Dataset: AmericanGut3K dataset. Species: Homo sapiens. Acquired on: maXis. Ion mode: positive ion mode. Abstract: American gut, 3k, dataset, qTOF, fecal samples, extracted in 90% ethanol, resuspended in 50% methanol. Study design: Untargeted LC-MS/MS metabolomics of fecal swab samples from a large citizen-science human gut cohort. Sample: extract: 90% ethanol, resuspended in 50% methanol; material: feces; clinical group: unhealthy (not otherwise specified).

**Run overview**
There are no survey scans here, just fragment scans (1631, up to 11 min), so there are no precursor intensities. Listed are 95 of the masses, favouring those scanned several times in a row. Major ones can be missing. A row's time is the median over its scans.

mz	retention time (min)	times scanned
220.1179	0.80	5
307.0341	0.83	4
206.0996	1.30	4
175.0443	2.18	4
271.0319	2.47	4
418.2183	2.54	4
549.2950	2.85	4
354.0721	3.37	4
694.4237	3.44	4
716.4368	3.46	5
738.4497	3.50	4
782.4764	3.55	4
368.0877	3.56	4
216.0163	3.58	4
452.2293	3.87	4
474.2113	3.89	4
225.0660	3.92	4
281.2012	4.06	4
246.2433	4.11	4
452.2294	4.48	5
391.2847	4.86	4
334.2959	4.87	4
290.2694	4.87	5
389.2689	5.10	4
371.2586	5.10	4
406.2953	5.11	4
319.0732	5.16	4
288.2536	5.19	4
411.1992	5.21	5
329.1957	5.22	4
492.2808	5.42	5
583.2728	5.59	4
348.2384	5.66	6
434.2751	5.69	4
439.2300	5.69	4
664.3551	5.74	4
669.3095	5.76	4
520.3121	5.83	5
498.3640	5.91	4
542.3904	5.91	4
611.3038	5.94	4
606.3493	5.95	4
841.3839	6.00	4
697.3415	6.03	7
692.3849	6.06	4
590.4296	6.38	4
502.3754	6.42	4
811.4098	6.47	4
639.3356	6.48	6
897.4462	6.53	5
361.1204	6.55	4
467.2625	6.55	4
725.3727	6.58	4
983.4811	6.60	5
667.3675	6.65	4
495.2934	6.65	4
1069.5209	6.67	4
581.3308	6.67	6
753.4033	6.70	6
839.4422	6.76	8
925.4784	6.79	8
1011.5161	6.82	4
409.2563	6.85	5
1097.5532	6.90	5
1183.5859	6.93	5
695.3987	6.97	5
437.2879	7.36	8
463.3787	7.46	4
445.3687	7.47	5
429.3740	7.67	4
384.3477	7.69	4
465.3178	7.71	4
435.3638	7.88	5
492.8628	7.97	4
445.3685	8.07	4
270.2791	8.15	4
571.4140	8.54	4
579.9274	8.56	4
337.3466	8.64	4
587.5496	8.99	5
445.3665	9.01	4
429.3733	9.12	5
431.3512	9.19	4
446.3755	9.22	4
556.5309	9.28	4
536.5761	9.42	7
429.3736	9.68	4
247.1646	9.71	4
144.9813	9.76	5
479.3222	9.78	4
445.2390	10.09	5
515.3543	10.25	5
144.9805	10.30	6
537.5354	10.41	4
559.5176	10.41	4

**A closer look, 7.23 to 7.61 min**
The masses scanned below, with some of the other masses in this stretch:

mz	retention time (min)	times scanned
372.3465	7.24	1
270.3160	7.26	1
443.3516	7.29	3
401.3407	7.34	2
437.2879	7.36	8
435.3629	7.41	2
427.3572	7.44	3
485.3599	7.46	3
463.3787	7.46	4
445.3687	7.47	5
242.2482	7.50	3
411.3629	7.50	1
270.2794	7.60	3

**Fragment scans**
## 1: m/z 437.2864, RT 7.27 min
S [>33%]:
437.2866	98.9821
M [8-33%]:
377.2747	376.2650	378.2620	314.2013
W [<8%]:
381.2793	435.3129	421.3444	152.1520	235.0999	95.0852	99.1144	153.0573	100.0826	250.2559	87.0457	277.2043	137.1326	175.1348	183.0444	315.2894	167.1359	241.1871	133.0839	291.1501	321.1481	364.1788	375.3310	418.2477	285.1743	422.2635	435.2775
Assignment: Ion formula probably C23H42NaO6+. A better scan would help confirm this.

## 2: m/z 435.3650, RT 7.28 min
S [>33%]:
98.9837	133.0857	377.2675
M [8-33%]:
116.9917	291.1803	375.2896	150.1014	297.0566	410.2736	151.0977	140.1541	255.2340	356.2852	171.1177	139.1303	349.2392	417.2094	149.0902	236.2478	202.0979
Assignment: Composition C24H51O6+; not identified further. A better scan would help confirm this. Some main peaks are unassigned, so the spectrum may be mixed.

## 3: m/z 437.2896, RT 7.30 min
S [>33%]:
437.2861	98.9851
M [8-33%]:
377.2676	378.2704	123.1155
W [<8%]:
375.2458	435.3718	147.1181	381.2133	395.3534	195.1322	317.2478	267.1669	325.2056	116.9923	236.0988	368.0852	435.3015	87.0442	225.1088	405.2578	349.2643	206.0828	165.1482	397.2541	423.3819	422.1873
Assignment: Ion formula probably C25H41O6+. A better scan would help confirm this.

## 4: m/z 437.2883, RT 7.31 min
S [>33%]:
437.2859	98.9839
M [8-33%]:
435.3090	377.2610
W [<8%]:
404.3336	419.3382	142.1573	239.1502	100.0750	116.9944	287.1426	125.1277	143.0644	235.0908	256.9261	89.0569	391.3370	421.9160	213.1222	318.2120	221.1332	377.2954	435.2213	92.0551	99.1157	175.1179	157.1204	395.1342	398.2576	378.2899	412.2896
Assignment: Ion formula probably C25H41O6+. A better scan would help confirm this.

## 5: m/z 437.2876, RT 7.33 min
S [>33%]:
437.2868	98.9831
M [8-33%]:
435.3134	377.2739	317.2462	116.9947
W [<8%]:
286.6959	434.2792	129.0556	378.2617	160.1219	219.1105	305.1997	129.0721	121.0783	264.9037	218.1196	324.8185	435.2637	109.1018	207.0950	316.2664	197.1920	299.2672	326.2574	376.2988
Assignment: Ion formula probably C25H41O6+. A better scan would help confirm this. Some main peaks are unassigned, so the spectrum may be mixed.

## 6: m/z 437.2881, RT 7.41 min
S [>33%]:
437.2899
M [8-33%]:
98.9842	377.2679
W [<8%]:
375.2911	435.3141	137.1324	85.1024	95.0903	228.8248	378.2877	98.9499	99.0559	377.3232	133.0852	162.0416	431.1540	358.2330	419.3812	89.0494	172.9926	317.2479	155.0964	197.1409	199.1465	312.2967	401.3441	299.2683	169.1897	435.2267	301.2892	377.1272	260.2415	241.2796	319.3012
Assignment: Ion formula probably C25H41O6+. A better scan would help confirm this.

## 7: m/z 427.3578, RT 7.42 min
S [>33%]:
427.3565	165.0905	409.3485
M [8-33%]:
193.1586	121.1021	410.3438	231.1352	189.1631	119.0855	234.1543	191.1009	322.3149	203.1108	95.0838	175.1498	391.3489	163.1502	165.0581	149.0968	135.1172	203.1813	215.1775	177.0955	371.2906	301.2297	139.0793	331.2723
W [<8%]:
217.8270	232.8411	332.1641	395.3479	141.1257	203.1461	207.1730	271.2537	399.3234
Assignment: Composition C29H47O2+; not identified further.

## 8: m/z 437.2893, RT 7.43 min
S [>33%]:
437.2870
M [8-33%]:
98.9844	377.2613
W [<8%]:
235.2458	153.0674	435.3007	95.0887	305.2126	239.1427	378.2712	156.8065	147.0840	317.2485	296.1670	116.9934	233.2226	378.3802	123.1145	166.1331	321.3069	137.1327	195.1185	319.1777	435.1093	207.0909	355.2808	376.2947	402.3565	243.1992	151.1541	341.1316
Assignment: Ion formula probably C25H41O6+. A better scan would help confirm this.

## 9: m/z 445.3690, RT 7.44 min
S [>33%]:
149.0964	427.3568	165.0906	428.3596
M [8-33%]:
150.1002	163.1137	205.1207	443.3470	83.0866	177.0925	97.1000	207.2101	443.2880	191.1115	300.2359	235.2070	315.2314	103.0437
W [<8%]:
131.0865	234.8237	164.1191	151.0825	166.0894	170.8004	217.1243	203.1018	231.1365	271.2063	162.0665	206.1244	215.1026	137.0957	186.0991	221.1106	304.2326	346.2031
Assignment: Ion formula probably C29H49O3+. A better scan would help confirm this. Estimated probability 0.79.
Peak formulas, by exact mass: 97.1000: C7H13+; 137.0957: C9H13O+; 149.0964: C10H13O+; 165.0906: C10H13O2+; 205.1207: C13H17O2+; 207.2101: C15H27+; 231.1365: C15H19O2+; 271.2063: C19H27O+; 315.2314: C21H31O2+; 427.3568: C29H47O2+ (H2O lost)

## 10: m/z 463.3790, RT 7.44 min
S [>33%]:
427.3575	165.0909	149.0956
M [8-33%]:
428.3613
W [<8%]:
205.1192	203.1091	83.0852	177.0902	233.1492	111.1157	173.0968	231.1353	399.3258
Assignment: [M+H]+ of C29H50O4; a weak lead is Cc1c(C)c2c(c(C)c1O)CCC(C)(CCCC(C)CCCC(C)(O)CCCC(C)(C)O)O2 or something close to it. Estimated probability 0.51. Likely class: Prenol lipids.
Peak formulas, by exact mass: 83.0852: C6H11+; 149.0956: C10H13O+; 165.0909: C10H13O2+; 177.0902: C11H13O2+; 427.3575: C29H47O2+ (2 H2O lost)
Ranked candidates for C29H50O4 [M+H]+: Cc1c(C)c2c(c(C)c1O)CCC(C)(CCCC(C)CCCC(C)(O)CCCC(C)(C)O)O2, p=37%; CC1=C(C)C(=O)C(CCC(C)(O)CCCC(C)CCCC(C)CCCC(C)(C)O)=C(C)C1=O, p=10%; Cc1c(C)c2c(c(C)c1O)CCC(C)(CCCC(C)CC(O)CC(C)CCCC(C)(C)O)O2, p=9%; Cc1c(C)c2c(c(C)c1O)CC(O)C(C)(CCCC(C)CCCC(C)CCCC(C)CO)O2 (in silico), p=4%; none of these, p=40%

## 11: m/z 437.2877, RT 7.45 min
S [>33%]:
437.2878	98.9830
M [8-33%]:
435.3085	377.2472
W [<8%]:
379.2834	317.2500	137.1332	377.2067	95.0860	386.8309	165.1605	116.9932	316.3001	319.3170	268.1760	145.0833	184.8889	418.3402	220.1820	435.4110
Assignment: C23H42NaO6+; most likely C23H42O6 as [M+Na]+. No structure assigned. A better scan would help confirm this. Estimated probability 0.88.
Peak formulas, by exact mass: 95.0860: C7H11+; 137.1332: C10H17+; 437.2878: C23H42NaO6+ precursor
Ranked candidates for C23H42O6 [M+Na]+: CCCCCCCCCCCCCCC(OC(C)=O)C(COC(C)=O)OC(C)=O (in silico), p=5%; methyl 9,10-diacetyloxyoctadecanoate, CCCCCCCCC(OC(C)=O)C(CCCCCCCC(=O)OC)OC(C)=O, p=4%; none of these, p=91%

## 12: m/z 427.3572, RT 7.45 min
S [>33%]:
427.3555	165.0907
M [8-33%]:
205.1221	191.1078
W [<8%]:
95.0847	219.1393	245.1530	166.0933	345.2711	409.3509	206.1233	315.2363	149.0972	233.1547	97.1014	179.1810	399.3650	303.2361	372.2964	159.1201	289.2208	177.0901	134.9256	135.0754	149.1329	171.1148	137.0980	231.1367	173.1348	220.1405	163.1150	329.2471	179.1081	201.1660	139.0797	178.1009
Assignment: Appears at about the same time as scan 10, and together they fit one molecule, C29H50O4, as [M+H]+ there and [M+H-2H2O]+ here. That would make the ion C29H47O2+.
Peak formulas, by exact mass: 95.0847: C7H11+; 97.1014: C7H13+; 149.1329: C11H17+; 165.0907: C10H13O2+; 177.0901: C11H13O2+; 205.1221: C13H17O2+; 231.1367: C15H19O2+; 245.1530: C16H21O2+; 427.3555: C29H47O2+ precursor

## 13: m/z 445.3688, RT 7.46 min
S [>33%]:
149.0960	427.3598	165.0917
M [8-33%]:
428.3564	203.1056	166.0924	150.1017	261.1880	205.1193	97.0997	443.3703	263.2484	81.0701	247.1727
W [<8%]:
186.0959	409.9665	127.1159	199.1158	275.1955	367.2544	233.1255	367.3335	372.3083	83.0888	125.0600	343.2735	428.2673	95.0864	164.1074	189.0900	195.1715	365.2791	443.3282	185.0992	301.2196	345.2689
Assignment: Comes out with scan 10, and together they fit one molecule, C29H50O4, as [M+H]+ there and [M+H-H2O]+ here. So this ion is probably C29H49O3+.
Peak formulas, by exact mass: 81.0701: C6H9+; 125.0600: C7H9O2+; 149.0960: C10H13O+; 165.0917: C10H13O2+; 189.0900: C12H13O2+; 203.1056: C13H15O2+; 367.3335: C27H43+ (C2H6O3 lost)

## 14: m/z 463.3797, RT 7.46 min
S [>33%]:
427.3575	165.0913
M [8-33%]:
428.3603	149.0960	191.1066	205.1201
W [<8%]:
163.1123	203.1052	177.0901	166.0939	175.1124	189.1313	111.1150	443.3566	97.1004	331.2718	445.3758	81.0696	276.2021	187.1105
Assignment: [M+H]+ of C29H50O4; a weak lead is Cc1c(C)c2c(c(C)c1O)CCC(C)(CCCC(C)CCCC(C)(O)CCCC(C)(C)O)O2 or something close to it. Estimated probability 0.51. Likely class: Prenol lipids.
Peak formulas, by exact mass: 149.0960: C10H13O+; 163.1123: C11H15O+; 165.0913: C10H13O2+; 175.1124: C12H15O+; 177.0901: C11H13O2+; 191.1066: C12H15O2+; 203.1052: C13H15O2+; 427.3575: C29H47O2+ (2 H2O lost)
Ranked candidates for C29H50O4 [M+H]+: Cc1c(C)c2c(c(C)c1O)CCC(C)(CCCC(C)CCCC(C)(O)CCCC(C)(C)O)O2, p=37%; CC1=C(C)C(=O)C(CCC(C)(O)CCCC(C)CCCC(C)CCCC(C)(C)O)=C(C)C1=O, p=10%; Cc1c(C)c2c(c(C)c1O)CCC(C)(CCCC(C)CC(O)CC(C)CCCC(C)(C)O)O2, p=9%; Cc1c(C)c2c(c(C)c1O)CC(O)C(C)(CCCC(C)CCCC(C)CCCC(C)CO)O2 (in silico), p=4%; none of these, p=40%

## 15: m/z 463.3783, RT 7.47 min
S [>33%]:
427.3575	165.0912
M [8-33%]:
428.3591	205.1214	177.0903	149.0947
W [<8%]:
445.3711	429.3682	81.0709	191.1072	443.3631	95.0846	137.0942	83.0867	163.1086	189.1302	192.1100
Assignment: [M+H]+ of C29H50O4; a weak lead is Cc1c(C)c2c(c(C)c1O)CCC(C)(CCCC(C)CCCC(C)(O)CCCC(C)(C)O)O2 or something close to it. Estimated probability 0.51. Likely class: Prenol lipids.
Peak formulas, by exact mass: 95.0846: C7H11+; 149.0947: C10H13O+; 165.0912: C10H13O2+; 177.0903: C11H13O2+; 191.1072: C12H15O2+; 205.1214: C13H17O2+; 427.3575: C29H47O2+ (2 H2O lost)
Ranked candidates for C29H50O4 [M+H]+: Cc1c(C)c2c(c(C)c1O)CCC(C)(CCCC(C)CCCC(C)(O)CCCC(C)(C)O)O2, p=37%; CC1=C(C)C(=O)C(CCC(C)(O)CCCC(C)CCCC(C)CCCC(C)(C)O)=C(C)C1=O, p=10%; Cc1c(C)c2c(c(C)c1O)CCC(C)(CCCC(C)CC(O)CC(C)CCCC(C)(C)O)O2, p=9%; Cc1c(C)c2c(c(C)c1O)CC(O)C(C)(CCCC(C)CCCC(C)CCCC(C)CO)O2 (in silico), p=4%; none of these, p=40%

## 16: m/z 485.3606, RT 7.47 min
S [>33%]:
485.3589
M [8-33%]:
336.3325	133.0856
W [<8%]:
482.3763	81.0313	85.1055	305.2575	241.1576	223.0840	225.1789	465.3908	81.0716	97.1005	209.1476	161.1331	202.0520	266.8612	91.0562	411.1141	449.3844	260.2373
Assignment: Comes out with scan 10, and the two masses fit one molecule, C29H50O4, as [M+H]+ there and [M+Na]+ here. From this scan alone: Ion formula probably C31H49O4+. A better scan would help confirm this.

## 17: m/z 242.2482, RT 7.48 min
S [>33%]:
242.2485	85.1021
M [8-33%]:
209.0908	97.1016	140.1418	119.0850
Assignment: Composition C15H32NO+; not identified further. A better scan would help confirm this.

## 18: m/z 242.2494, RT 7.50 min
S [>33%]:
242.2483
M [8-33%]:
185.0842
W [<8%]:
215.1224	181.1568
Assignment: Composition C15H32NO+; not identified further. A better scan would help confirm this.

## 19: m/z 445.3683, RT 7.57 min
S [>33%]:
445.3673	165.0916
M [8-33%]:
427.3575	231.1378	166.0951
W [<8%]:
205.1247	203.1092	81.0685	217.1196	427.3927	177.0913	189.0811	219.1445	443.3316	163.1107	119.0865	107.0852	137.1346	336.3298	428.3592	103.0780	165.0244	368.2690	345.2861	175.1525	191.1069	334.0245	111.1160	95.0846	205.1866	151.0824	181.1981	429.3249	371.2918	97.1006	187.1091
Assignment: Comes out with scan 10, and the two masses fit one molecule, C29H50O4, as [M+H]+ there and [M+H-H2O]+ here. That would make the ion C29H49O3+.
Peak formulas, by exact mass: 107.0852: C8H11+; 163.1107: C11H15O+; 165.0916: C10H13O2+; 177.0913: C11H13O2+; 191.1069: C12H15O2+; 231.1378: C15H19O2+; 427.3575: C29H47O2+ (H2O lost); 445.3673: C29H49O3+ precursor
Ranked candidates for C29H48O3 [M+H]+: Cc1c(C)c2c(c(C)c1O)CC(=O)C(C)(CCCC(C)CCCC(C)CCCC(C)C)O2, p=9%; Cc1c(C)c2c(c(C)c1O)CCC(C)(CCC1OC1(C)CCCC(C)CCCC(C)C)O2 (in silico), p=3%; none of these, p=88%

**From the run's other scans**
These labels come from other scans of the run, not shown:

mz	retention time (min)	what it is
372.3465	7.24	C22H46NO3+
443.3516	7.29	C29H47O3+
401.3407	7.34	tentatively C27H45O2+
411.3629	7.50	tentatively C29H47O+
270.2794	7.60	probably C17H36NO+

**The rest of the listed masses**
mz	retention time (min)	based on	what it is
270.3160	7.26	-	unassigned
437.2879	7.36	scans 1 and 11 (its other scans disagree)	probably C23H42O6 [M+Na]+
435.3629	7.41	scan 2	probably C24H51O6+ (the spectrum may be mixed)
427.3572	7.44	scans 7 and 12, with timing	probably [M+H-2H2O]+ of the molecule that gives 463.3787 (C29H50O4)
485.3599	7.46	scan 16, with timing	tentatively C31H49O4+, though it may just be [M+Na]+ of the molecule that gives 463.3787 (C29H50O4)
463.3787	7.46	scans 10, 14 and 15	tentatively Cc1c(C)c2c(c(C)c1O)CCC(C)(CCCC(C)CCCC(C)(O)CCCC(C)(C)O)O2 or an isomer, C29H50O4 [M+H]+
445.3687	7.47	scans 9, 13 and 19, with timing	probably [M+H-H2O]+ of the molecule that gives 463.3787 (C29H50O4)
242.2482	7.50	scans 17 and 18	probably C15H32NO+

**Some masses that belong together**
- At 7.46 min, 3 masses probably come from one molecule, tentatively Cc1c(C)c2c(c(C)c1O)CCC(C)(CCCC(C)CCCC(C)(O)CCCC(C)(C)O)O2 or an isomer (C29H50O4): 463.3787 [M+H]+, 445.3687 [M+H-H2O]+ and 427.3572 [M+H-2H2O]+.